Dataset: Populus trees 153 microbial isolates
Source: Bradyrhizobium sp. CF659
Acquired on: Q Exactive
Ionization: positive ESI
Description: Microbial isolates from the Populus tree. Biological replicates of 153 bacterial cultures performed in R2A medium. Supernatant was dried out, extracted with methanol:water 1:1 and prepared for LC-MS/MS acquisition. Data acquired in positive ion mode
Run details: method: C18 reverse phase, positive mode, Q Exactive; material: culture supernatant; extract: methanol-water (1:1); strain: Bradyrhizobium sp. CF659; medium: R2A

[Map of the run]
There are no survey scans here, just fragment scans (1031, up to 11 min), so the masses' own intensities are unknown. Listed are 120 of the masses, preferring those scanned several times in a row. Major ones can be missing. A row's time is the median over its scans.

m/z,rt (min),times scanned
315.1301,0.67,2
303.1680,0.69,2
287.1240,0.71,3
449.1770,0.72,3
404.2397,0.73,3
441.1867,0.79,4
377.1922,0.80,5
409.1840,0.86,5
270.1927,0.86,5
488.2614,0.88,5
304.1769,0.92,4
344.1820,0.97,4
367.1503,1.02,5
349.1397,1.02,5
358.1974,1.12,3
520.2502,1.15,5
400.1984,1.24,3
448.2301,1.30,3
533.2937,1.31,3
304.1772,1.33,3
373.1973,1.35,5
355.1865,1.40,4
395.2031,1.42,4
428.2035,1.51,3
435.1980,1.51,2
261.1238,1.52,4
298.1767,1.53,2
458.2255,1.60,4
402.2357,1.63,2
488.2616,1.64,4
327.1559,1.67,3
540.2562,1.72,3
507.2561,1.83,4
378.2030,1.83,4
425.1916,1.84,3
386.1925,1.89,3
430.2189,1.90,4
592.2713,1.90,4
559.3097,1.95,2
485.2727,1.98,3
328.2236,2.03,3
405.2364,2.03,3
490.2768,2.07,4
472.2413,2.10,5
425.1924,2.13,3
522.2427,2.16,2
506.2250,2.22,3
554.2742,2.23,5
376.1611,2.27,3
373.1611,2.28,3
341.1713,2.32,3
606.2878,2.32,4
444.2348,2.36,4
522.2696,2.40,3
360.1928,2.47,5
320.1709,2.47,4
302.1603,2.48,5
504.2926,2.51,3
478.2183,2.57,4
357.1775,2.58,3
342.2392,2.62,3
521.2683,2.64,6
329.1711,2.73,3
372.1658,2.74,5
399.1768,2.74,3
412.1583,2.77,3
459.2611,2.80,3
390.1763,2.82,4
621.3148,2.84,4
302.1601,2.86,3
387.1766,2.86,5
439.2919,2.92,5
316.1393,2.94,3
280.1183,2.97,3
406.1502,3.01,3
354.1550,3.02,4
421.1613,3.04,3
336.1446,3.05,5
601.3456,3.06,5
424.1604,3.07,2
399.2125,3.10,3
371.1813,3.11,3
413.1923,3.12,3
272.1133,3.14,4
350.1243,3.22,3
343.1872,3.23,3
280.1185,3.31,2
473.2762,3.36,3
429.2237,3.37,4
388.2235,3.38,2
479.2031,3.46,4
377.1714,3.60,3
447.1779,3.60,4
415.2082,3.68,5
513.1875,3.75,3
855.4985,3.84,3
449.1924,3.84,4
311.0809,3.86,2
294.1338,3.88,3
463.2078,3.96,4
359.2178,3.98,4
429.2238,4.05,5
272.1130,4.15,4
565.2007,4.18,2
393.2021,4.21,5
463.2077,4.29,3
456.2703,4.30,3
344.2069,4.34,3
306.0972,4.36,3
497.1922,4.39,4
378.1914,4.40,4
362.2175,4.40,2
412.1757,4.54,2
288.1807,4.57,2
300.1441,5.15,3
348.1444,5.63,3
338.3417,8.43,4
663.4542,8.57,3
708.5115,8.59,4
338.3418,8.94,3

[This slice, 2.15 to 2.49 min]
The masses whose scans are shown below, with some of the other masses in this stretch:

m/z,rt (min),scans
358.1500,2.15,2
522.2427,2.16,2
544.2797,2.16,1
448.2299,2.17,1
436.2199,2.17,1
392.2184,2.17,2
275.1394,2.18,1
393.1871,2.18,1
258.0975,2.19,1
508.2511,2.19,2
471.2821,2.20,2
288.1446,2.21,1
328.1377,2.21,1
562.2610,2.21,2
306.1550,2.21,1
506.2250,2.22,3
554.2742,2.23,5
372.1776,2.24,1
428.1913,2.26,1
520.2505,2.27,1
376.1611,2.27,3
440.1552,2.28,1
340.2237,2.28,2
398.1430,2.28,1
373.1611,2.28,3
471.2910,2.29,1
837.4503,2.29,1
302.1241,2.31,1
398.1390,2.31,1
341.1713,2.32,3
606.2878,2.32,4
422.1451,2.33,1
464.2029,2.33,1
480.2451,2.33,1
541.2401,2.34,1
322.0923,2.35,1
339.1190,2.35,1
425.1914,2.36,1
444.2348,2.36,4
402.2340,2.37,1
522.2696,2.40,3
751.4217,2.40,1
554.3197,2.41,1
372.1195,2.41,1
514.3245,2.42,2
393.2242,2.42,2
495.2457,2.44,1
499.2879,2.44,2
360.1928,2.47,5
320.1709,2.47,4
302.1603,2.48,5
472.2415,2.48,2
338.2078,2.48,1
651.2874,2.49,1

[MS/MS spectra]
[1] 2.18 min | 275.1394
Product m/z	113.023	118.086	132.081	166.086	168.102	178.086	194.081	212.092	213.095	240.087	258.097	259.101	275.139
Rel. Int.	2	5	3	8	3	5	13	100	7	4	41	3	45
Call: Ion formula probably C15H19N2O3+. A better scan would help confirm this. Much of the strong signal is not assigned to this ion.

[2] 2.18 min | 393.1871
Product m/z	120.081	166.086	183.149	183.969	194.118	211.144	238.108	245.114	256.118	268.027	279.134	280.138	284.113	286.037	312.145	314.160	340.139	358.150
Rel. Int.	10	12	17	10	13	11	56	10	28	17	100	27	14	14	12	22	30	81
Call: Composition C16H29N2O9+; not identified further. Another ion of the same compound would help confirm this. Confidence 0.91.
Assigned peaks: 358.150 C16H24NO8+ | 340.139 C16H22NO7+ | 314.160 C15H24NO6+ | 312.145 C15H22NO6+ | 284.113 C13H18NO6+ | 279.134 C14H19N2O4+ | 256.118 C12H18NO5+ | 245.114 C10H17N2O5+ | 211.144 C11H19N2O2+ | 194.118 C11H16NO2+ | 183.149 C10H19N2O+ | 166.086 C9H12NO2+

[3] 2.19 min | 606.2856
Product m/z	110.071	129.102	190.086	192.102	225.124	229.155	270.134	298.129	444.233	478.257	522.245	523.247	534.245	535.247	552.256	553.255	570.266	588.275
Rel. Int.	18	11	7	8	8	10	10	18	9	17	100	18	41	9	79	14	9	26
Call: Precursor loses H2O to 588.275, 3 H2O to 552.256. By mass alone: 129.102 C6H13N2O+, 110.071 C5H8N3+.

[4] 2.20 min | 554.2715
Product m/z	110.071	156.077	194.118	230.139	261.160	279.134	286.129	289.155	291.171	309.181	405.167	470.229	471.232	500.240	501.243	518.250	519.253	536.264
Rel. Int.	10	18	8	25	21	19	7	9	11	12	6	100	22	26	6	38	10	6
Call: Precursor loses 2 H2O to 518.250, 3 H2O to 500.240. Formula candidates: C26H40N3O10+ 0.70; C27H44N3O5S2+ 0.18. The first would be C26H39N3O10 as [M+H]+. Under C26H40N3O10+: assigned product ions: 518.250 C26H36N3O8+, 500.240 C26H34N3O7+, 470.229 C25H32N3O6+, 405.167 C20H25N2O7+, 309.181 C16H25N2O4+, 291.171 C16H23N2O3+, 289.155 C16H21N2O3+, 286.129 C13H20NO6+, 279.134 C14H19N2O4+, 261.160 C15H21N2O2+, 230.139 C11H20NO4+, 194.118 C11H16NO2+, 156.077 C6H10N3O2+, 110.071 C5H8N3+.

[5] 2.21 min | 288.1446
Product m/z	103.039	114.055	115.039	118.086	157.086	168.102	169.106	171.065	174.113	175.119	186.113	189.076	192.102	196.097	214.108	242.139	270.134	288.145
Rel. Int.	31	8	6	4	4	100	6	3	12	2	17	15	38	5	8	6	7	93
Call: Composition C13H22NO6+; not identified further. Confidence 0.96.
Assigned peaks: 288.145 C13H22NO6+ (precursor) | 270.134 C13H20NO5+ | 242.139 C12H20NO4+ | 214.108 C10H16NO4+ | 196.097 C10H14NO3+ | 192.102 C11H14NO2+ | 189.076 C8H13O5+ | 186.113 C9H16NO3+ | 174.113 C8H16NO3+ | 168.102 C9H14NO2+ | 157.086 C8H13O3+ | 115.039 C5H7O3+ | 114.055 C5H8NO2+ | 103.039 C4H7O3+

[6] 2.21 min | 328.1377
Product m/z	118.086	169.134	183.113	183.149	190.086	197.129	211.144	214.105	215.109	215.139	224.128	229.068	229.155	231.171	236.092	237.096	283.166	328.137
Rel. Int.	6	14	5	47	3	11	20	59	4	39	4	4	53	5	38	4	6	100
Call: Composition C13H23NNaO7+; not identified further. Another ion of the same compound would help confirm this.

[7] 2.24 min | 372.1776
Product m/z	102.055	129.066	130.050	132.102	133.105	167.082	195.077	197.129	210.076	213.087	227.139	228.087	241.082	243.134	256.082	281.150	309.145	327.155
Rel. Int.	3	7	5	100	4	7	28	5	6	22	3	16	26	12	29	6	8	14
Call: C16H26N3O7+; most likely C16H25N3O7 as [M+H]+. No structure assigned. Confidence 0.70.
Assigned peaks: 327.155 C15H23N2O6+ | 309.145 C15H21N2O5+ | 281.150 C14H21N2O4+ | 256.082 C11H14NO6+ | 243.134 C11H19N2O4+ | 241.082 C10H13N2O5+ | 228.087 C10H14NO5+ | 213.087 C9H13N2O4+ | 210.076 C10H12NO4+ | 197.129 C10H17N2O2+ | 195.077 C9H11N2O3+ | 167.082 C8H11N2O2+ | 132.102 C6H14NO2+ | 130.050 C5H8NO3+ | 129.066 C5H9N2O2+
Chance of each structure: 5% Glu-Glu-Ile, CCC(C)C(NC(=O)C(CCC(=O)O)NC(=O)C(N)CCC(=O)O)C(=O)O as [M+H-H2O]+ | 4% Glu-Glu-Leu, CC(C)CC(NC(=O)C(CCC(=O)O)NC(=O)C(N)CCC(=O)O)C(=O)O as [M+H-H2O]+ | 4% CCC(C)C(NC(=O)C(CCC(=O)O)NC(=O)C1CCC(=O)N1)C(=O)O as [M+H]+ (in silico) | 87% something else

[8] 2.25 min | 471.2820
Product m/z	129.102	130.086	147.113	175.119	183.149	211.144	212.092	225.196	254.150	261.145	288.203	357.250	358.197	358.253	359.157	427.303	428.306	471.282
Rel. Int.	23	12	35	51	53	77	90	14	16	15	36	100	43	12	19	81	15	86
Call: C22H39N4O7+; most likely C22H38N4O7 as [M+H]+. No structure assigned. A better scan would help confirm this. Confidence 0.76.
Assigned peaks: 471.282 C22H39N4O7+ (precursor) | 359.157 C14H23N4O7+ | 358.197 C16H28N3O6+ | 357.250 C17H33N4O4+ | 261.145 C11H21N2O5+ | 254.150 C12H20N3O3+ | 225.196 C13H25N2O+ | 212.092 C10H14NO4+ | 211.144 C11H19N2O2+ | 183.149 C10H19N2O+ | 175.119 C6H15N4O2+ | 147.113 C6H15N2O2+ | 130.086 C6H12NO2+ | 129.102 C6H13N2O+

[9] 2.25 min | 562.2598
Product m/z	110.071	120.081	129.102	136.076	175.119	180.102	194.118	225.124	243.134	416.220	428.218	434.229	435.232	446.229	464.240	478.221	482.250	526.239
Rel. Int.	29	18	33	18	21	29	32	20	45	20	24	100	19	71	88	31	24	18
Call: Precursor loses 2 H2O to 526.239. By mass alone: 136.076 C8H10NO+, 129.102 C6H13N2O+, 110.071 C5H8N3+. Formula candidates: C24H40N3O12+ 0.13.

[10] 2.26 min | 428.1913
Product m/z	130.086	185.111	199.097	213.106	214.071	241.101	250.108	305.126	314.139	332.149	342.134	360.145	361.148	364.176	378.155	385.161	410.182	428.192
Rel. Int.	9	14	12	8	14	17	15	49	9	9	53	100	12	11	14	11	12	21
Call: Level 4: C20H30NO9+.
Assigned peaks: 428.192 C20H30NO9+ (precursor) | 410.182 C20H28NO8+ | 378.155 C19H24NO7+ | 364.176 C19H26NO6+ | 360.145 C19H22NO6+ | 342.134 C19H20NO5+ | 332.149 C18H22NO5+ | 314.139 C18H20NO4+ | 305.126 C16H19NO5+• | 250.108 C13H16NO4+ | 214.071 C9H12NO5+ | 199.097 C10H15O4+ | 130.086 C6H12NO2+

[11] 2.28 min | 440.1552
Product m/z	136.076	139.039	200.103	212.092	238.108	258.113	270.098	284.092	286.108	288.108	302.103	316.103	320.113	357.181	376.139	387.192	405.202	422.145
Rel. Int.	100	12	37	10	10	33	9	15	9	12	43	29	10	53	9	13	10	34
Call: C20H26NO10+; most likely C20H25NO10 as [M+H]+. No structure assigned. Confidence 0.93.
Assigned peaks: 422.145 C20H24NO9+ | 376.139 C19H22NO7+ | 320.113 C16H18NO6+ | 316.103 C13H18NO8+ | 302.103 C16H16NO5+ | 288.108 C12H18NO7+ | 286.108 C16H16NO4+ | 270.098 C12H16NO6+ | 258.113 C15H16NO3+ | 238.108 C12H16NO4+ | 212.092 C10H14NO4+ | 139.039 C7H7O3+ | 136.076 C8H10NO+

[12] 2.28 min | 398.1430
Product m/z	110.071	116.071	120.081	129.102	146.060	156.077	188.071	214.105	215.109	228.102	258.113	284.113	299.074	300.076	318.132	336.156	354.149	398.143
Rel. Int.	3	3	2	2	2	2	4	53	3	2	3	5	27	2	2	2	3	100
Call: Ion formula probably C16H25NNaO9+. Confidence 0.71.
Assigned peaks: 398.143 C16H25NNaO9+ (precursor) | 299.074 C11H16NaO8+ | 284.113 C13H18NO6+ | 258.113 C15H16NO3+ | 228.102 C14H14NO2+ | 214.105 C8H17NNaO4+ | 188.071 C11H10NO2+ | 116.071 C5H10NO2+

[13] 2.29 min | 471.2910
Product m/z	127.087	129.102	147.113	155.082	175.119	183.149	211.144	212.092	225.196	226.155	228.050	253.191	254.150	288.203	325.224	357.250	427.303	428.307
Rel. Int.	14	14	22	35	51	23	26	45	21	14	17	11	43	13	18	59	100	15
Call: By mass alone: 155.082 C7H11N2O2+, 147.113 C6H15N2O2+, 129.102 C6H13N2O+, 127.087 C6H11N2O+.

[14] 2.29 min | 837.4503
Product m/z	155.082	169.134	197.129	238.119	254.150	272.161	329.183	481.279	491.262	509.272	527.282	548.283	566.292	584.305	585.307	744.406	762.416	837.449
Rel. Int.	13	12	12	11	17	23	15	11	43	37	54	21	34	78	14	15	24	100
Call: Ion formula probably C42H61N8O10+. Another ion of the same compound would help confirm this. Confidence 0.57.
Assigned peaks: 837.449 C42H61N8O10+ (precursor) | 762.416 C40H56N7O8+ | 584.305 C25H42N7O9+ | 548.283 C25H38N7O7+ | 527.282 C23H39N6O8+ | 509.272 C23H37N6O7+ | 272.161 C12H22N3O4+ | 254.150 C12H20N3O3+ | 238.119 C11H16N3O3+ | 197.129 C10H17N2O2+ | 169.134 C9H17N2O+ | 155.082 C7H11N2O2+

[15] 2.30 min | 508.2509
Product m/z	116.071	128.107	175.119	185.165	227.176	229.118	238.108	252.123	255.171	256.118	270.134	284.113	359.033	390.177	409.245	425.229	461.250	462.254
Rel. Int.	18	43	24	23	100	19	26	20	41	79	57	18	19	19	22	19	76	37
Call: By mass alone: 128.107 C7H14NO+, 116.071 C5H10NO2+. Formula candidates: C21H38N3O11+ 0.12.

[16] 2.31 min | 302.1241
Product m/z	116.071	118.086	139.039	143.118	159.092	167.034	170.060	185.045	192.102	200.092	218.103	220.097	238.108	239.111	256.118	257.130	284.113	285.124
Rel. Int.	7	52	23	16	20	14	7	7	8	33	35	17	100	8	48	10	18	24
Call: Composition C13H20NO7+; not identified further. Confidence 0.99. Likely class: Carboxylic acids and derivatives.
Assigned peaks: 284.113 C13H18NO6+ | 256.118 C12H18NO5+ | 238.108 C12H16NO4+ | 220.097 C12H14NO3+ | 218.103 C9H16NO5+ | 200.092 C9H14NO4+ | 192.102 C11H14NO2+ | 185.045 C8H9O5+ | 170.060 C11H8NO+ | 167.034 C8H7O4+ | 139.039 C7H7O3+ | 118.086 C5H12NO2+ | 116.071 C5H10NO2+

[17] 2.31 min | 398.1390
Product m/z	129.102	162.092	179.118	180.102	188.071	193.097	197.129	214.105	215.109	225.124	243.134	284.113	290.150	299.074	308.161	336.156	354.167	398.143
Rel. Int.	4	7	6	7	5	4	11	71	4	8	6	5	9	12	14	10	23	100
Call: By mass alone: 129.102 C6H13N2O+.

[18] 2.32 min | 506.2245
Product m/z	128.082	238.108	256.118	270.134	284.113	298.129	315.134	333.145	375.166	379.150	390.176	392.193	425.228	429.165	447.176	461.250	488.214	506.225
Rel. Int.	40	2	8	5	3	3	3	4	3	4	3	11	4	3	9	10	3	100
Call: C23H32N5O8+; most likely C23H31N5O8 as [M+H]+. No structure assigned. Confidence 0.88.
Assigned peaks: 506.225 C23H32N5O8+ (precursor) | 488.214 C23H30N5O7+ | 447.176 C22H27N2O8+ | 429.165 C22H25N2O7+ | 392.193 C18H26N5O5+ | 390.176 C18H24N5O5+ | 379.150 C18H23N2O7+ | 375.166 C18H23N4O5+ | 333.145 C17H21N2O5+ | 315.134 C17H19N2O4+ | 298.129 C14H20NO6+ | 284.113 C13H18NO6+ | 270.134 C13H20NO5+ | 256.118 C12H18NO5+ | 128.082 C5H10N3O+

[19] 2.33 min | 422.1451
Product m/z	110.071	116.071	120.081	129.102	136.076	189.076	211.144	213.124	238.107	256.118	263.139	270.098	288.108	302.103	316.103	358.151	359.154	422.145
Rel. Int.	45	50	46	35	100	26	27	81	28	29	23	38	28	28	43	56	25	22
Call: Elutes with scan 11, and together they fit one molecule, C20H25NO10, as [M+H]+ there and [M+H-H2O]+ here. The ion is then C20H24NO9+.
Assigned peaks: 422.145 C20H24NO9+ (precursor) | 316.103 C13H18NO8+ | 302.103 C16H16NO5+ | 288.108 C12H18NO7+ | 270.098 C12H16NO6+ | 256.118 C12H18NO5+ | 238.107 C12H16NO4+ | 189.076 C8H13O5+ | 136.076 C8H10NO+ | 116.071 C5H10NO2+

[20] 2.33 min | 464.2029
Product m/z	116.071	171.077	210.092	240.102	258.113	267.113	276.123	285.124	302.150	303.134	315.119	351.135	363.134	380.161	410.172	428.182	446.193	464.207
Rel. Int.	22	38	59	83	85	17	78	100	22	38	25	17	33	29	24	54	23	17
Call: C22H30N3O8+; most likely C22H29N3O8 as [M+H]+. No structure assigned. Confidence 0.90.
Assigned peaks: 464.207 C22H30N3O8+ (precursor) | 446.193 C22H28N3O7+ | 428.182 C22H26N3O6+ | 410.172 C22H24N3O5+ | 380.161 C21H22N3O4+ | 363.134 C21H19N2O4+ | 351.135 C20H19N2O4+ | 315.119 C13H19N2O7+ | 303.134 C16H19N2O4+ | 302.150 C16H20N3O3+ | 285.124 C16H17N2O3+ | 276.123 C15H18NO4+ | 267.113 C16H15N2O2+ | 258.113 C15H16NO3+ | 240.102 C15H14NO2+ | 210.092 C14H12NO+ | 171.077 C7H11N2O3+ | 116.071 C5H10NO2+

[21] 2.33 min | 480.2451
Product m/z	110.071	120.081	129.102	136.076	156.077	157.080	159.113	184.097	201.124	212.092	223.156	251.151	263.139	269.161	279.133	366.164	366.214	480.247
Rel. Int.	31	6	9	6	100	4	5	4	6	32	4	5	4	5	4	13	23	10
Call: Ion formula probably C22H34N5O7+. Confidence 0.75.
Assigned peaks: 480.247 C22H34N5O7+ (precursor) | 366.214 C17H28N5O4+ | 269.161 C12H21N4O3+ | 263.139 C14H19N2O3+ | 251.151 C12H19N4O2+ | 212.092 C10H14NO4+ | 201.124 C9H17N2O3+ | 184.097 C9H14NO3+ | 159.113 C7H15N2O2+ | 156.077 C6H10N3O2+ | 136.076 C8H10NO+ | 129.102 C6H13N2O+ | 110.071 C5H8N3+

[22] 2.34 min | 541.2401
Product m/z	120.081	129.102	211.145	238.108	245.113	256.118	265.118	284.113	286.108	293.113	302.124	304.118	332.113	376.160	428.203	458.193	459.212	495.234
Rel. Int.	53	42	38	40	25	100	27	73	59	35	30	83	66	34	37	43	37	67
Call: Precursor loses CH2O2 to 495.234. Formula candidates: C25H37N2O11+ 0.77. The first would be C25H36N2O11 as [M+H]+. Under C25H37N2O11+: assigned product ions: 495.234 C24H35N2O9+, 459.212 C24H31N2O7+, 376.160 C16H26NO9+, 332.113 C17H18NO6+, 304.118 C16H18NO5+, 302.124 C13H20NO7+, 293.113 C14H17N2O5+, 286.108 C16H16NO4+, 284.113 C13H18NO6+, 265.118 C13H17N2O4+, 256.118 C12H18NO5+, 245.113 C10H17N2O5+, 238.108 C12H16NO4+, 211.145 C11H19N2O2+, 129.102 C6H13N2O+.

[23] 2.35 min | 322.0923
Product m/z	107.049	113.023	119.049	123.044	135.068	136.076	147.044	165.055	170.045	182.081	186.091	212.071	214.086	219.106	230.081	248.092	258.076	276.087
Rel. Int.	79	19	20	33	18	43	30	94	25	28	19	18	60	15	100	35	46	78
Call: Composition C15H16NO7+; not identified further. Confidence 1.00. Likely class: Carboxylic acids and derivatives.
Assigned peaks: 276.087 C14H14NO5+ | 258.076 C14H12NO4+ | 248.092 C13H14NO4+ | 230.081 C13H12NO3+ | 214.086 C13H12NO2+ | 212.071 C13H10NO2+ | 186.091 C12H12NO+ | 182.081 C9H12NO3+ | 170.045 C7H8NO4+ | 165.055 C9H9O3+ | 147.044 C9H7O2+ | 136.076 C8H10NO+ | 135.068 C8H9NO+• | 123.044 C7H7O2+ | 119.049 C8H7O+ | 113.023 C5H5O3+ | 107.049 C7H7O+

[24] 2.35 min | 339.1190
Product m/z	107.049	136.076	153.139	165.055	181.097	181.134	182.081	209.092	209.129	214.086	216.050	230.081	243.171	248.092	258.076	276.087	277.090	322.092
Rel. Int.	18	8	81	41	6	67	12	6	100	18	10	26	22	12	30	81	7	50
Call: Composition C15H19N2O7+; not identified further. Confidence 1.00. Likely class: Carboxylic acids and derivatives.
Assigned peaks: 322.092 C15H16NO7+ | 276.087 C14H14NO5+ | 258.076 C14H12NO4+ | 248.092 C13H14NO4+ | 230.081 C13H12NO3+ | 216.050 C8H10NO6+ | 214.086 C13H12NO2+ | 209.129 C11H17N2O2+ | 209.092 C10H13N2O3+ | 182.081 C9H12NO3+ | 181.097 C9H13N2O2+ | 165.055 C9H9O3+ | 136.076 C8H10NO+ | 107.049 C7H7O+

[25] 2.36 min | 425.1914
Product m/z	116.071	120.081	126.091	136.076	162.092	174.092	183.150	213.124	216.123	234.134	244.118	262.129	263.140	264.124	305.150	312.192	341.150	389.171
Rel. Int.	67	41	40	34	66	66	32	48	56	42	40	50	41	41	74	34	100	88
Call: C20H29N2O8+; most likely C20H28N2O8 as [M+H]+. No structure assigned. A better scan would help confirm this. Confidence 0.73.
Assigned peaks: 389.171 C20H25N2O6+ | 341.150 C19H21N2O4+ | 312.192 C17H28O5+• | 305.150 C16H21N2O4+ | 264.124 C14H18NO4+ | 263.140 C14H19N2O3+ | 262.129 C11H20NO6+ | 244.118 C11H18NO5+ | 234.134 C10H20NO5+ | 216.123 C10H18NO4+ | 213.124 C10H17N2O3+ | 183.150 C10H19N2O+ | 174.092 C11H12NO+ | 162.092 C10H12NO+ | 136.076 C8H10NO+ | 126.091 C7H12NO+ | 116.071 C5H10NO2+
Chance of each structure for C20H28N2O8 [M+H]+: 5% O=C(O)C(Cc1ccccc1)NC(=O)C1CCCN1CC(=O)C(O)C(O)C(O)CO (in silico) | 5% O=C(O)C(Cc1ccccc1)NC(=O)C1CCCN1CC1(O)OC(CO)C(O)C1O (in silico) | 90% something else

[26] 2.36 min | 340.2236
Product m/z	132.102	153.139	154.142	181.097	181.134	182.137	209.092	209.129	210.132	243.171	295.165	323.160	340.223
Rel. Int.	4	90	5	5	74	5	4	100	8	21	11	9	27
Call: C17H30N3O4+; most likely C17H29N3O4 as [M+H]+. No structure assigned. Confidence 0.98.
Assigned peaks: 340.223 C17H30N3O4+ (precursor) | 295.165 C15H23N2O4+ | 243.171 C12H23N2O3+ | 209.129 C11H17N2O2+ | 209.092 C10H13N2O3+ | 181.134 C10H17N2O+ | 181.097 C9H13N2O2+ | 153.139 C9H17N2+

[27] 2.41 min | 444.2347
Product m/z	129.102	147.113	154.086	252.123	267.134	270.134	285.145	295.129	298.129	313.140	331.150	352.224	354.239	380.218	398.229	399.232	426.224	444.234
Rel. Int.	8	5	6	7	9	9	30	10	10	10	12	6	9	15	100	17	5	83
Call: C20H34N3O8+; most likely C20H33N3O8 as [M+H]+. No structure assigned. Confidence 0.93.
Assigned peaks: 444.234 C20H34N3O8+ (precursor) | 426.224 C20H32N3O7+ | 398.229 C19H32N3O6+ | 380.218 C19H30N3O5+ | 354.239 C18H32N3O4+ | 352.224 C18H30N3O4+ | 331.150 C14H23N2O7+ | 313.140 C14H21N2O6+ | 298.129 C14H20NO6+ | 295.129 C14H19N2O5+ | 285.145 C13H21N2O5+ | 270.134 C13H20NO5+ | 267.134 C13H19N2O4+ | 252.123 C13H18NO4+ | 154.086 C8H12NO2+ | 147.113 C6H15N2O2+ | 129.102 C6H13N2O+

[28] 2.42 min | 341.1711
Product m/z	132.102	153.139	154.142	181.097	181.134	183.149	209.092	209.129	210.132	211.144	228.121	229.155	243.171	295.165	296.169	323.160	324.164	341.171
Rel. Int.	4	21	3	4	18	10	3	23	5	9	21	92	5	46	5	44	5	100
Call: C16H25N2O6+; most likely C16H24N2O6 as [M+H]+. No structure assigned. Confidence 0.77.
Assigned peaks: 341.171 C16H25N2O6+ (precursor) | 323.160 C16H23N2O5+ | 295.165 C15H23N2O4+ | 243.171 C12H23N2O3+ | 229.155 C11H21N2O3+ | 211.144 C11H19N2O2+ | 209.129 C11H17N2O2+ | 183.149 C10H19N2O+ | 181.134 C10H17N2O+ | 181.097 C9H13N2O2+ | 153.139 C9H17N2+ | 132.102 C6H14NO2+

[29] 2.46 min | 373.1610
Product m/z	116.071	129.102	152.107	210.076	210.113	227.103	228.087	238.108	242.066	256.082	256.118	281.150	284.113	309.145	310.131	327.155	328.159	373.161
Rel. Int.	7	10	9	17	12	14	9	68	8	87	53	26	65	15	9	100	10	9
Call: C16H25N2O8+; most likely C16H24N2O8 as [M+H]+. No structure assigned. Confidence 0.95. Likely class: Carboxylic acids and derivatives.
Assigned peaks: 373.161 C16H25N2O8+ (precursor) | 327.155 C15H23N2O6+ | 309.145 C15H21N2O5+ | 284.113 C13H18NO6+ | 281.150 C14H21N2O4+ | 256.118 C12H18NO5+ | 256.082 C11H14NO6+ | 242.066 C10H12NO6+ | 238.108 C12H16NO4+ | 228.087 C10H14NO5+ | 227.103 C10H15N2O4+ | 210.113 C11H16NO3+ | 210.076 C10H12NO4+ | 152.107 C9H14NO+ | 129.102 C6H13N2O+ | 116.071 C5H10NO2+

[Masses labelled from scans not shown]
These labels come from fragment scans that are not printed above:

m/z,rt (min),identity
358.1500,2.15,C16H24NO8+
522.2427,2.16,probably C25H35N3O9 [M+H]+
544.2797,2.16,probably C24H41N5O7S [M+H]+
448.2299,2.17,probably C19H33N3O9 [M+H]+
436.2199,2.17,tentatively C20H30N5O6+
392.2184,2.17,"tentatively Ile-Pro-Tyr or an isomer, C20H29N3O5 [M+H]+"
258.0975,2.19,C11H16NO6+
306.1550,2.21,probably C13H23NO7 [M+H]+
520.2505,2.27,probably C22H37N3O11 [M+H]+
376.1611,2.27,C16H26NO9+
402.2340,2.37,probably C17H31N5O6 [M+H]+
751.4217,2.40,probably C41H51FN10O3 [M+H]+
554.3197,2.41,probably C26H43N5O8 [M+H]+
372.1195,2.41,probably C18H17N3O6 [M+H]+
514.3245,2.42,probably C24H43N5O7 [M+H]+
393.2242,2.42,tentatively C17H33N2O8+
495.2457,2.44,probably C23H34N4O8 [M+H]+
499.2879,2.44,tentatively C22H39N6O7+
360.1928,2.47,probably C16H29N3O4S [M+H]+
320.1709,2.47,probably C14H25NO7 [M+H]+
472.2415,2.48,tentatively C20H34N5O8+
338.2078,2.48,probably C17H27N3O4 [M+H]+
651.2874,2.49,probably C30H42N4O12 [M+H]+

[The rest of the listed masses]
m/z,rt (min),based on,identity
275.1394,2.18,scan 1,tentatively C15H19N2O3+ (the spectrum may be mixed)
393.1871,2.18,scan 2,probably C16H29N2O9+
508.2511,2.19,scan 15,not assigned
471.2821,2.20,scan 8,probably C22H38N4O7 [M+H]+
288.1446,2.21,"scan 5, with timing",probably [M+H-H2O]+ of the molecule that gives 306.1550 (C13H23NO7)
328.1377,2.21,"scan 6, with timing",probably [M+Na]+ of the molecule that gives 306.1550 (C13H23NO7)
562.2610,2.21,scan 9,not assigned
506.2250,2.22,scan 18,probably C23H31N5O8 [M+H]+
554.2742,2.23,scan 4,not assigned
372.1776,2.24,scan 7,probably C16H25N3O7 [M+H]+
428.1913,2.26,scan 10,C20H30NO9+
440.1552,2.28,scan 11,probably C20H25NO10 [M+H]+
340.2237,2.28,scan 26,probably C17H29N3O4 [M+H]+
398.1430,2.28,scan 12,tentatively C16H25NNaO9+
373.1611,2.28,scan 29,probably C16H24N2O8 [M+H]+
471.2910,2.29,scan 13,not assigned
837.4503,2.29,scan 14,tentatively C42H61N8O10+
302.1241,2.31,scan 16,C13H20NO7+
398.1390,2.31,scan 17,not assigned
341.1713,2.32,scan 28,probably C16H24N2O6 [M+H]+
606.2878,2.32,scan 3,not assigned
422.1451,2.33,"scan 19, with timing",probably [M+H-H2O]+ of the molecule that gives 440.1552 (C20H25NO10)
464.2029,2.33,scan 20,probably C22H29N3O8 [M+H]+
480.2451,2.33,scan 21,tentatively C22H34N5O7+
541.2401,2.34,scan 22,not assigned
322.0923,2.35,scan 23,C15H16NO7+
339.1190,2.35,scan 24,C15H19N2O7+
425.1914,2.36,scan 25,probably C20H28N2O8 [M+H]+
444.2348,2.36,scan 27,probably C20H33N3O8 [M+H]+
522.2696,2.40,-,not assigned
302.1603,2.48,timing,probably [M+H-H2O]+ of the molecule that gives 320.1709 (C14H25NO7)

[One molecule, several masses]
- At 2.21 min, 3 masses probably come from one molecule, C13H23NO7: 306.1550 [M+H]+, 328.1377 [M+Na]+ and 288.1446 [M+H-H2O]+.
- At 2.28 min, 2 masses probably come from one molecule, C20H25NO10: 440.1552 [M+H]+ and 422.1451 [M+H-H2O]+.
- At 2.47 min, 2 masses probably come from one molecule, C14H25NO7: 320.1709 [M+H]+ and 302.1603 [M+H-H2O]+.